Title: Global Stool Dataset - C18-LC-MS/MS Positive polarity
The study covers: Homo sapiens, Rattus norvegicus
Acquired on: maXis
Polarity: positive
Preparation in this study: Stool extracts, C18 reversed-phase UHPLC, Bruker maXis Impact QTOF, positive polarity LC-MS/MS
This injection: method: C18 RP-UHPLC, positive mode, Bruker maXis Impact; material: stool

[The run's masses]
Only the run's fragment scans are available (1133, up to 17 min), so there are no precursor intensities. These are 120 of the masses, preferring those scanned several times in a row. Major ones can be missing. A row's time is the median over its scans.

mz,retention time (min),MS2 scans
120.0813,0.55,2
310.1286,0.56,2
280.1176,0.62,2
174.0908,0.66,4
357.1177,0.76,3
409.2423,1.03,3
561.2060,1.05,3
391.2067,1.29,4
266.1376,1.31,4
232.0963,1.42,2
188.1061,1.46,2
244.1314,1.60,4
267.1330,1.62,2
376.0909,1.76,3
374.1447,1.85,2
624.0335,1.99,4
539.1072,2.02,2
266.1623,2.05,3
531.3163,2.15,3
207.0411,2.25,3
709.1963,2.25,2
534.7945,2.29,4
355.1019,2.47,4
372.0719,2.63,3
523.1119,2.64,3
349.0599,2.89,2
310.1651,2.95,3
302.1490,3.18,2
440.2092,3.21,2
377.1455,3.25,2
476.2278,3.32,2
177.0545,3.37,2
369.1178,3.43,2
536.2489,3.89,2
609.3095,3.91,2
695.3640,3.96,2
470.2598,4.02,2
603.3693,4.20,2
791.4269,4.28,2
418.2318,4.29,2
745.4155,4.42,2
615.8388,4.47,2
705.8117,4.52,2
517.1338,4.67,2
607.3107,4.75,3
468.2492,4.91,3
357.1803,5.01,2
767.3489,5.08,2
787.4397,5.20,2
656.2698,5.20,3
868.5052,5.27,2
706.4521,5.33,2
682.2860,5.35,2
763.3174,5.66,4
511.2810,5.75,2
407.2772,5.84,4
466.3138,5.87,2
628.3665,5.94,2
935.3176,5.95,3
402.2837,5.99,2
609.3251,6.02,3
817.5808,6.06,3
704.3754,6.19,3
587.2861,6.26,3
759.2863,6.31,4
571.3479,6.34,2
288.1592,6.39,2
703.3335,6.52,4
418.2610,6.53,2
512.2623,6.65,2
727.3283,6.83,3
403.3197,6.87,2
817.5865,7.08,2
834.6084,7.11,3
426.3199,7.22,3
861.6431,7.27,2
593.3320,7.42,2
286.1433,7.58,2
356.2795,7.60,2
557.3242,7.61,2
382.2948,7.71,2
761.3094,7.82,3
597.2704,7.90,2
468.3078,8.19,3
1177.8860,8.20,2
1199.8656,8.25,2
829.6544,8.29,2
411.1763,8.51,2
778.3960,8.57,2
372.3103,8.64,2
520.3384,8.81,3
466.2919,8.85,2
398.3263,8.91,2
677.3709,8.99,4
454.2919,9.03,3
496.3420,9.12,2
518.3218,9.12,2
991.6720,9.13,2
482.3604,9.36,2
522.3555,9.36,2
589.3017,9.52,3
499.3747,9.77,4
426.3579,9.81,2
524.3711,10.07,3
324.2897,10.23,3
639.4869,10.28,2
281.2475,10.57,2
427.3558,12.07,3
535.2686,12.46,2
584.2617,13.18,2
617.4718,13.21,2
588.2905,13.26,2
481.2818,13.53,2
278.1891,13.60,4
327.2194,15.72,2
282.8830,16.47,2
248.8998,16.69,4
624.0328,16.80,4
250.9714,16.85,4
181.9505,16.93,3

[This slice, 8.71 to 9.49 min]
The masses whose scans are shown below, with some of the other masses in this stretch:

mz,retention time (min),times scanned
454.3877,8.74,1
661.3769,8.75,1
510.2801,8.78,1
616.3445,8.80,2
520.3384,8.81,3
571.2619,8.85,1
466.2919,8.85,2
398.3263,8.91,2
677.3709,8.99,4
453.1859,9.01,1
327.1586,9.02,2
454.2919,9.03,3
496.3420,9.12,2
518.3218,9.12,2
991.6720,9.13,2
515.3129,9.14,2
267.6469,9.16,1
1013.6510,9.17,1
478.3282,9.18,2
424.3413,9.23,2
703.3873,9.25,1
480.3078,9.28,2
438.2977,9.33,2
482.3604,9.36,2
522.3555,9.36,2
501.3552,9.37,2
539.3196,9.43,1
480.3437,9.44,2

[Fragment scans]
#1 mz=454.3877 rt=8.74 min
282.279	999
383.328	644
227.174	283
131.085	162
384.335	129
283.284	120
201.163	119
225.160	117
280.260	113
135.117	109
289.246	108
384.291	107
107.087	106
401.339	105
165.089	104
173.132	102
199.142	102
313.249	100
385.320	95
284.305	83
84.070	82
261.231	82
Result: Tentative composition C27H52NO4+. Confidence 0.62. Class: Steroids and steroid derivatives.
Assigned peaks:
- 131.085: C10H11+
- 135.117: C10H15+
- 173.132: C13H17+
- 201.163: C15H21+
- 282.279: C18H36NO+
- 383.328: C27H43O+
- 401.339: C27H45O2+

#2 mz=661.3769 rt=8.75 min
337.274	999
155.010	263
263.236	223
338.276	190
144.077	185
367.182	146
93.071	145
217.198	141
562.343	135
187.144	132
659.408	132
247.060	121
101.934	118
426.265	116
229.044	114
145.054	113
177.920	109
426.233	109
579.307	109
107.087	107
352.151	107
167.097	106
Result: Mass differences fit C12H20O10 to 337.274.

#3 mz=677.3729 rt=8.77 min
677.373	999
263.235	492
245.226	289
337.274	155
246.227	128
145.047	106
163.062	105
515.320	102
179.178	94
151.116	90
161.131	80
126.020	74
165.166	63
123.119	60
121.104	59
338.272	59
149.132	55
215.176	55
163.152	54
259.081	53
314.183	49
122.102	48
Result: Mass differences fit C6H10O5 to 515.320. Fragments with one fitting formula: 149.132 C11H17+.

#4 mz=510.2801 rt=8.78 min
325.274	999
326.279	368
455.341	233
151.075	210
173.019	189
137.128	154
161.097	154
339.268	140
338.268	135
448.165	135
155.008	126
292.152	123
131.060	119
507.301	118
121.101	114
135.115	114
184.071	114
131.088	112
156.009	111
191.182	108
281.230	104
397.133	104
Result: Fragments with one fitting formula: 131.060 C8H7N2+, 121.101 C9H13+.

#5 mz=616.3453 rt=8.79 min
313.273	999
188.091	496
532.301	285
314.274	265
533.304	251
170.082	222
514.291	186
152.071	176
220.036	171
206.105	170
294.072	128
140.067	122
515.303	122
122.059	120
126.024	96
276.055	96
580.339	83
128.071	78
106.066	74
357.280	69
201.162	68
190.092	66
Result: Ion C27H55NO12P+, likely [M+H]+ of C27H54NO12P; structure open. Confidence 0.86. Class: Glycerophospholipids.
Assigned peaks:
- 122.059: C7H8NO+
- 128.071: C6H10NO2+
- 152.071: C8H10NO2+
- 170.082: C8H12NO3+
- 188.091: C8H14NO4+
- 220.036: C7H11NO5P+
- 294.072: C10H17NO7P+
- 313.273: C19H37O3+
- 514.291: C26H45NO7P+
- 532.301: C26H47NO8P+
- 533.304: C23H50O11P+
Structure candidates for C27H54NO12P [M+H]+, most likely first:
- CCCCCCCCCCCCCCCC(=O)OCC(O)COP(=O)(O)OCCNCC1(O)OCC(O)C(O)C1O 0.41
- CCCCCCCCCCCCCCCC(=O)OC(CO)COP(=O)(O)OCCNCC1(O)OCC(O)C(O)C1O 0.13
- other 0.46

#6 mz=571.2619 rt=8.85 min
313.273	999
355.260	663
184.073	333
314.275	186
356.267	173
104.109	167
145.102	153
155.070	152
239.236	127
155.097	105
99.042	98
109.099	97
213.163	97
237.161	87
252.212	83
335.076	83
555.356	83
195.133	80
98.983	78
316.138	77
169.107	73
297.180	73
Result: Fragments with one fitting formula: 169.107 C7H13N4O+.

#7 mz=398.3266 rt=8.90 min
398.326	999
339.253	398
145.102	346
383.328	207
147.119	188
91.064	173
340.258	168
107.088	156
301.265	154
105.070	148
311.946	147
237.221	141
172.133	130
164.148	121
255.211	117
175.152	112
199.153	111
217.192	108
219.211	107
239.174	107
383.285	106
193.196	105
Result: Tentative composition C23H44NO4+.

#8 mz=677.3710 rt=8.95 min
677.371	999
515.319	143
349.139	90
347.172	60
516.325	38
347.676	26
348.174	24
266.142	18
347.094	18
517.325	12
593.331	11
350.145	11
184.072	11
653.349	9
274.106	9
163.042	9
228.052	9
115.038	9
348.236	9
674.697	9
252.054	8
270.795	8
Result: Mass differences fit C6H10O5 to 515.319. Fragments with one fitting formula: 115.038 C5H7O3+.

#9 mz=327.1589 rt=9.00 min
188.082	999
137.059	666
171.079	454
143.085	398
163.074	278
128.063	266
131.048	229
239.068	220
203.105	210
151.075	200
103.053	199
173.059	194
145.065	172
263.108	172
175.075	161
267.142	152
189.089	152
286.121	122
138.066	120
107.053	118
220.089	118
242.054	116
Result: Ion C20H23O4+, likely [M+H]+ of C20H22O4; structure open. Confidence 0.94.
Assigned peaks:
- 103.053: C8H7+
- 131.048: C9H7O+
- 137.059: C8H9O2+
- 138.066: C8H10O2+•
- 143.085: C11H11+
- 145.065: C10H9O+
- 151.075: C9H11O2+
- 163.074: C10H11O2+
- 171.079: C12H11O+
- 173.059: C11H9O2+
- 175.075: C11H11O2+
- 188.082: C12H12O2+•
- 203.105: C13H15O2+
- 220.089: C16H12O+•
Structure candidates for C20H22O4 [M+H]+, most likely first:
- C=CCc1cc(OC)c2c(c1)C(C)C(c1ccc(O)c(OC)c1)O2 0.18
- other 0.82

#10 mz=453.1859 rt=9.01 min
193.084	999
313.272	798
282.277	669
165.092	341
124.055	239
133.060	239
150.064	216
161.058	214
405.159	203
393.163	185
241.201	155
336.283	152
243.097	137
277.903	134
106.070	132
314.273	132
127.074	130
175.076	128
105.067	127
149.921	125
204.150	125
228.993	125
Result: Tentatively C=CCc1cc(OC)c(OC(C)C(OC(C)=O)c2ccc(OC)c(OC)c2)c(OC)c1 or a related isomer (C24H30O7, [M+Na]+). Much of the strong signal is not assigned to this ion.

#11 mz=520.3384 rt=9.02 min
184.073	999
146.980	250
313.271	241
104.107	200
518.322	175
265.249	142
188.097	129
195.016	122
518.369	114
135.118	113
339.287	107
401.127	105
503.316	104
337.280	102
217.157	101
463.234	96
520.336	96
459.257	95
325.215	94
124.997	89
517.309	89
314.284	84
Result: Tentatively the lipid LPC 18:2 (C26H50NO7P, [M+H]+). Confidence 0.58.
Assigned peaks:
- 104.107: C5H14NO+
- 184.073: C5H15NO4P+
- 217.157: C15H21O+
- 313.271: C19H37O3+
- 325.215: C15H34O5P+
- 339.287: C21H39O3+
- 520.336: C26H51NO7P+ (precursor)

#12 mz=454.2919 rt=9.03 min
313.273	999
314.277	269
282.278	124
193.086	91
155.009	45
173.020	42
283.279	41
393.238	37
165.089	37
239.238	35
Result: Fragments are those of a lysophosphatidylethanolamine. Mass fits LPE 16:0, C21H44NO7P, as [M+H]+.
Assigned peaks:
- 173.020: C3H10O6P+
- 193.086: C11H13O3+
- 282.278: C18H36NO+
- 313.273: C19H37O3+

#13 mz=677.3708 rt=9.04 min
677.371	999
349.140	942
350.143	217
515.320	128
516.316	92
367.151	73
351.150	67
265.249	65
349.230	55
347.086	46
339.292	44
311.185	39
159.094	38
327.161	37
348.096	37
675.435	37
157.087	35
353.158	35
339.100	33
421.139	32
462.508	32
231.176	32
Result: Mass differences fit C6H10O5 to 515.320. Formula candidates: C35H60NaO7P2+, score 0.09.

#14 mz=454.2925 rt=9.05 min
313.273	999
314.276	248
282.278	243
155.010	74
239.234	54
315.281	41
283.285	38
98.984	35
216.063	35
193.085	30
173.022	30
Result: [M+H]+ of LPE 16:0, C21H44NO7P (rule-based lipid annotation).
Assigned peaks:
- 155.010: C3H8O5P+
- 282.278: C18H36NO+
- 313.273: C19H37O3+

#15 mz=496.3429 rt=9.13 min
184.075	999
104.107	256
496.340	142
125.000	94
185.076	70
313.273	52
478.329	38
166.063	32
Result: Composition C24H51NO7P+; not identified further. Confidence 0.99. Class: Glycerophospholipids.
Assigned peaks:
- 104.107: C5H14NO+
- 125.000: C2H6O4P+
- 313.273: C19H37O3+
- 496.340: C24H51NO7P+ (precursor)

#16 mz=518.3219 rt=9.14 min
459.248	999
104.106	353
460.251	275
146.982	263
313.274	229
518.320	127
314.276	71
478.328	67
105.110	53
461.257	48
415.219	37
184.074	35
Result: Lipid LPC 16:0 (C24H50NO7P, [M+Na]+); chains and positions are not fixed. Confidence 0.96.
Assigned peaks:
- 104.106: C5H14NO+
- 146.982: C2H5NaO4P+
- 313.274: C19H37O3+
- 459.248: C21H41NaO7P+
- 518.320: C24H50NNaO7P+ (precursor)

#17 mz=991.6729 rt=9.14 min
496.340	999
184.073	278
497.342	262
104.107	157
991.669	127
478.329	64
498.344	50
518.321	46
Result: Comes out with scan 16, and together they fit one molecule, C24H50NO7P, as [M+Na]+ there and [2M+H]+ here. That would make the ion C48H101N2O14P2+.
Assigned peaks:
- 104.107: C5H14NO+
- 184.073: C5H15NO4P+
- 518.321: C26H49NO7P+
- 991.669: C48H101N2O14P2+ (precursor)

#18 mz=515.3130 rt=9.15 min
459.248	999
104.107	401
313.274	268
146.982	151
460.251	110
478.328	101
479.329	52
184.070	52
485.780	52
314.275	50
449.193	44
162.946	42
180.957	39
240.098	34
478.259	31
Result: Mass differences fit C4H8 to 459.248. Fragments with one fitting formula: 104.107 C5H14NO+. Possible markers: 104.107 (choline).

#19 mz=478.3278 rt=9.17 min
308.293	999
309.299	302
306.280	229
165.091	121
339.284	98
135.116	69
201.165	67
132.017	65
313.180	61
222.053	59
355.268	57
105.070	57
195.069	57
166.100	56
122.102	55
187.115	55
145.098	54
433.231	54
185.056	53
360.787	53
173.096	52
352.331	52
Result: Fragments with one fitting formula: 165.091 C10H13O2+, 135.116 C10H15+, 105.070 C8H9+.

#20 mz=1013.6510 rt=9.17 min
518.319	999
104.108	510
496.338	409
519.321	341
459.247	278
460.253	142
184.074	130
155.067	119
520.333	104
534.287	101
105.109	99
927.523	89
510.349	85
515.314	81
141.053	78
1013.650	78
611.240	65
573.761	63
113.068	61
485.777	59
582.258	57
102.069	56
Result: Comes out with scan 16, and the two masses fit one molecule, C24H50NO7P, as [M+Na]+ there and [2M+Na]+ here. That would make the ion C48H100N2NaO14P2+.
Assigned peaks:
- 104.108: C5H14NO+
- 113.068: C3H10N2NaO+
- 141.053: C7H9O3+
- 155.067: C6H12NaO3+
- 1013.650: C48H100N2NaO14P2+ (precursor)

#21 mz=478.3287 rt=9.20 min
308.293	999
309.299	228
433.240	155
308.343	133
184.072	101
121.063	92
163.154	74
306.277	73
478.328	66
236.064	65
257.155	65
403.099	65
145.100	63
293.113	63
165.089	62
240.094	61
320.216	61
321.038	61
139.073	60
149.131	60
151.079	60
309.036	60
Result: Tentatively O-Acetylsolasodine, CC(=O)OC1CCC2(C)C(=CCC3C2CCC2(C)C3CC3OC4(CCC(C)CN4)C(C)C32)C1 or a related isomer (C29H45NO3, [M+Na]+). Confidence 0.58.
Assigned peaks:
- 139.073: C6H12NaO2+
- 145.100: C11H13+
- 165.089: C8H14NaO2+
- 293.113: C17H18NaO3+
- 478.328: C29H45NNaO3+ (precursor)
Structure candidates for C29H45NO3 [M+Na]+, most likely first:
- O-Acetylsolasodine, CC(=O)OC1CCC2(C)C(=CCC3C2CCC2(C)C3CC3OC4(CCC(C)CN4)C(C)C32)C1 0.34
- N-Acetylsolasodine, CC(=O)N1CC(C)CCC12OC1CC3C4CC=C5CC(O)CCC5(C)C4CCC3(C)C1C2C 0.06
- CC(=O)NCC(C)CCC1=C(C)C2C(CC3C4CC=C5CC(O)CCC5(C)C4CCC32C)O1 0.05
- other 0.55

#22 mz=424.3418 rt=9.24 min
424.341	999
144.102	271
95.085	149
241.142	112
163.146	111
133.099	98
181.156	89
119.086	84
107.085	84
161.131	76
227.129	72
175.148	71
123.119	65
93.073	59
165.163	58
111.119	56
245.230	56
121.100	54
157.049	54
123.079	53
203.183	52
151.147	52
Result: Tentative composition C25H46NO4+. A better scan would help confirm this.

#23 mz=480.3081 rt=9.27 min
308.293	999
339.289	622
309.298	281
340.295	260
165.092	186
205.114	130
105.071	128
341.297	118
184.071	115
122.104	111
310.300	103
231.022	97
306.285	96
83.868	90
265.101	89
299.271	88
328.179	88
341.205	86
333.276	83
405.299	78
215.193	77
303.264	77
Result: Tentative composition C23H47NO7P+. Confidence 0.83. Class: Glycerophospholipids.
Assigned peaks:
- 299.271: C22H35+
- 308.293: C20H38NO+
- 333.276: C22H37O2+
- 339.289: C21H39O3+

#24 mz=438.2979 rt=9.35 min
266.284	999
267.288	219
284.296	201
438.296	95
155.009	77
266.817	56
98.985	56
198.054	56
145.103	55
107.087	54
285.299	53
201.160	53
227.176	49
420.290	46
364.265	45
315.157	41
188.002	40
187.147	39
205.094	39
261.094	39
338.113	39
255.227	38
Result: Tentatively the lipid LPE O-16:1 (C21H44NO6P, [M+H]+). A better scan would help confirm this. Confidence 0.55.
Assigned peaks:
- 155.009: C3H8O5P+
- 266.284: C18H36N+
- 284.296: C18H38NO+
- 438.296: C21H45NO6P+ (precursor)

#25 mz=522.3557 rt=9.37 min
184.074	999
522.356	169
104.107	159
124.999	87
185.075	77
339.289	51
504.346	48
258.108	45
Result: Level 3: LPC 18:1 | C26H52NO7P | [M+H]+.
Assigned peaks:
- 104.107: C5H14NO+
- 124.999: C2H6O4P+
- 184.074: C5H15NO4P+
- 258.108: C8H21NO6P+
- 339.289: C21H39O3+
- 504.346: C26H51NO6P+
- 522.356: C26H53NO7P+ (precursor)

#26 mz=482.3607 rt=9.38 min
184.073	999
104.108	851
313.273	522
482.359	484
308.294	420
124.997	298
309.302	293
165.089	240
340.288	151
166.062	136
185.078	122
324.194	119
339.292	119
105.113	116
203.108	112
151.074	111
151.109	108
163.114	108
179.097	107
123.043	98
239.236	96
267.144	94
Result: Probably LPC O-16:0, C24H52NO6P, as [M+H]+. A better scan would help confirm this. Confidence 0.82.
Assigned peaks:
- 104.108: C5H14NO+
- 123.043: C7H7O2+
- 151.074: C9H11O2+
- 166.062: C5H13NO3P+
- 184.073: C5H15NO4P+
- 239.236: C16H31O+
- 313.273: C19H37O3+
- 324.194: C14H31NO5P+
- 482.359: C24H53NO6P+ (precursor)

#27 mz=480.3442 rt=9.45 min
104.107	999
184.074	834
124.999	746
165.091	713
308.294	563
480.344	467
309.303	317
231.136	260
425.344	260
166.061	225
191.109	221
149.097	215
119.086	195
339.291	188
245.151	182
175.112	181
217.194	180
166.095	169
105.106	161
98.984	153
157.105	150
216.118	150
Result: Tentative composition C24H51NO6P+. Confidence 0.85. Class: Glycerophospholipids.
Assigned peaks:
- 98.984: H4O4P+
- 104.107: C5H14NO+
- 119.086: C9H11+
- 124.999: C2H6O4P+
- 165.091: C10H13O2+
- 166.061: C5H13NO3P+
- 175.112: C12H15O+
- 184.074: C5H15NO4P+
- 217.194: C16H25+
- 231.136: C15H19O2+
- 245.151: C16H21O2+
- 308.294: C20H38NO+
- 480.344: C24H51NO6P+ (precursor)

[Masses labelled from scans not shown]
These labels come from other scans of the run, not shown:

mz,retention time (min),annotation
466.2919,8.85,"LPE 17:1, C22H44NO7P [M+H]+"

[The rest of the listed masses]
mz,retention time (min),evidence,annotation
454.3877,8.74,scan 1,tentatively C27H52NO4+
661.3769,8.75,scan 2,unlabelled
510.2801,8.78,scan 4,unlabelled
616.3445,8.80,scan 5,probably C27H54NO12P [M+H]+
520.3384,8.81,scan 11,"tentatively LPC 18:2, C26H50NO7P [M+H]+"
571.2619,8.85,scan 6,unlabelled
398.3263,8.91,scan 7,tentatively C23H44NO4+
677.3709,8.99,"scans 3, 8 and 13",unlabelled
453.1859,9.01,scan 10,"tentatively C=CCc1cc(OC)c(OC(C)C(OC(C)=O)c2ccc(OC)c(OC)c2)c(OC)c1 or an isomer, C24H30O7 [M+Na]+ (the spectrum may be mixed)"
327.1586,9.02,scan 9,probably C20H22O4 [M+H]+
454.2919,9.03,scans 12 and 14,"LPE 16:0, C21H44NO7P [M+H]+"
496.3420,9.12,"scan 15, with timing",probably [M+H]+ of the molecule that gives 518.3218 (LPC 16:0)
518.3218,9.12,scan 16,"LPC 16:0, C24H50NO7P [M+Na]+"
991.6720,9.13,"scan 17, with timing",probably [2M+H]+ of the molecule that gives 518.3218 (LPC 16:0)
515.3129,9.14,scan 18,unlabelled
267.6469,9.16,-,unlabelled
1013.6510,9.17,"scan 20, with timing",probably [2M+Na]+ of the molecule that gives 518.3218 (LPC 16:0)
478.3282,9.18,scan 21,"tentatively O-Acetylsolasodine or an isomer, C29H45NO3 [M+Na]+"
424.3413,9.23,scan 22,tentatively C25H46NO4+
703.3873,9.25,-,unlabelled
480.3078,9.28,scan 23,tentatively C23H47NO7P+
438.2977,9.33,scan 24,"tentatively LPE O-16:1, C21H44NO6P [M+H]+"
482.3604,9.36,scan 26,"likely LPC O-16:0, C24H52NO6P [M+H]+"
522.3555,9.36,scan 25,"LPC 18:1, C26H52NO7P [M+H]+"
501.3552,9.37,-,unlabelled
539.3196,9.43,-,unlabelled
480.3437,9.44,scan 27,tentatively C24H51NO6P+

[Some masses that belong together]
- At 9.12 min, 4 masses probably come from one molecule, LPC 16:0 (C24H50NO7P): 518.3218 [M+Na]+, 496.3420 [M+H]+, 991.6720 [2M+H]+ and 1013.6510 [2M+Na]+.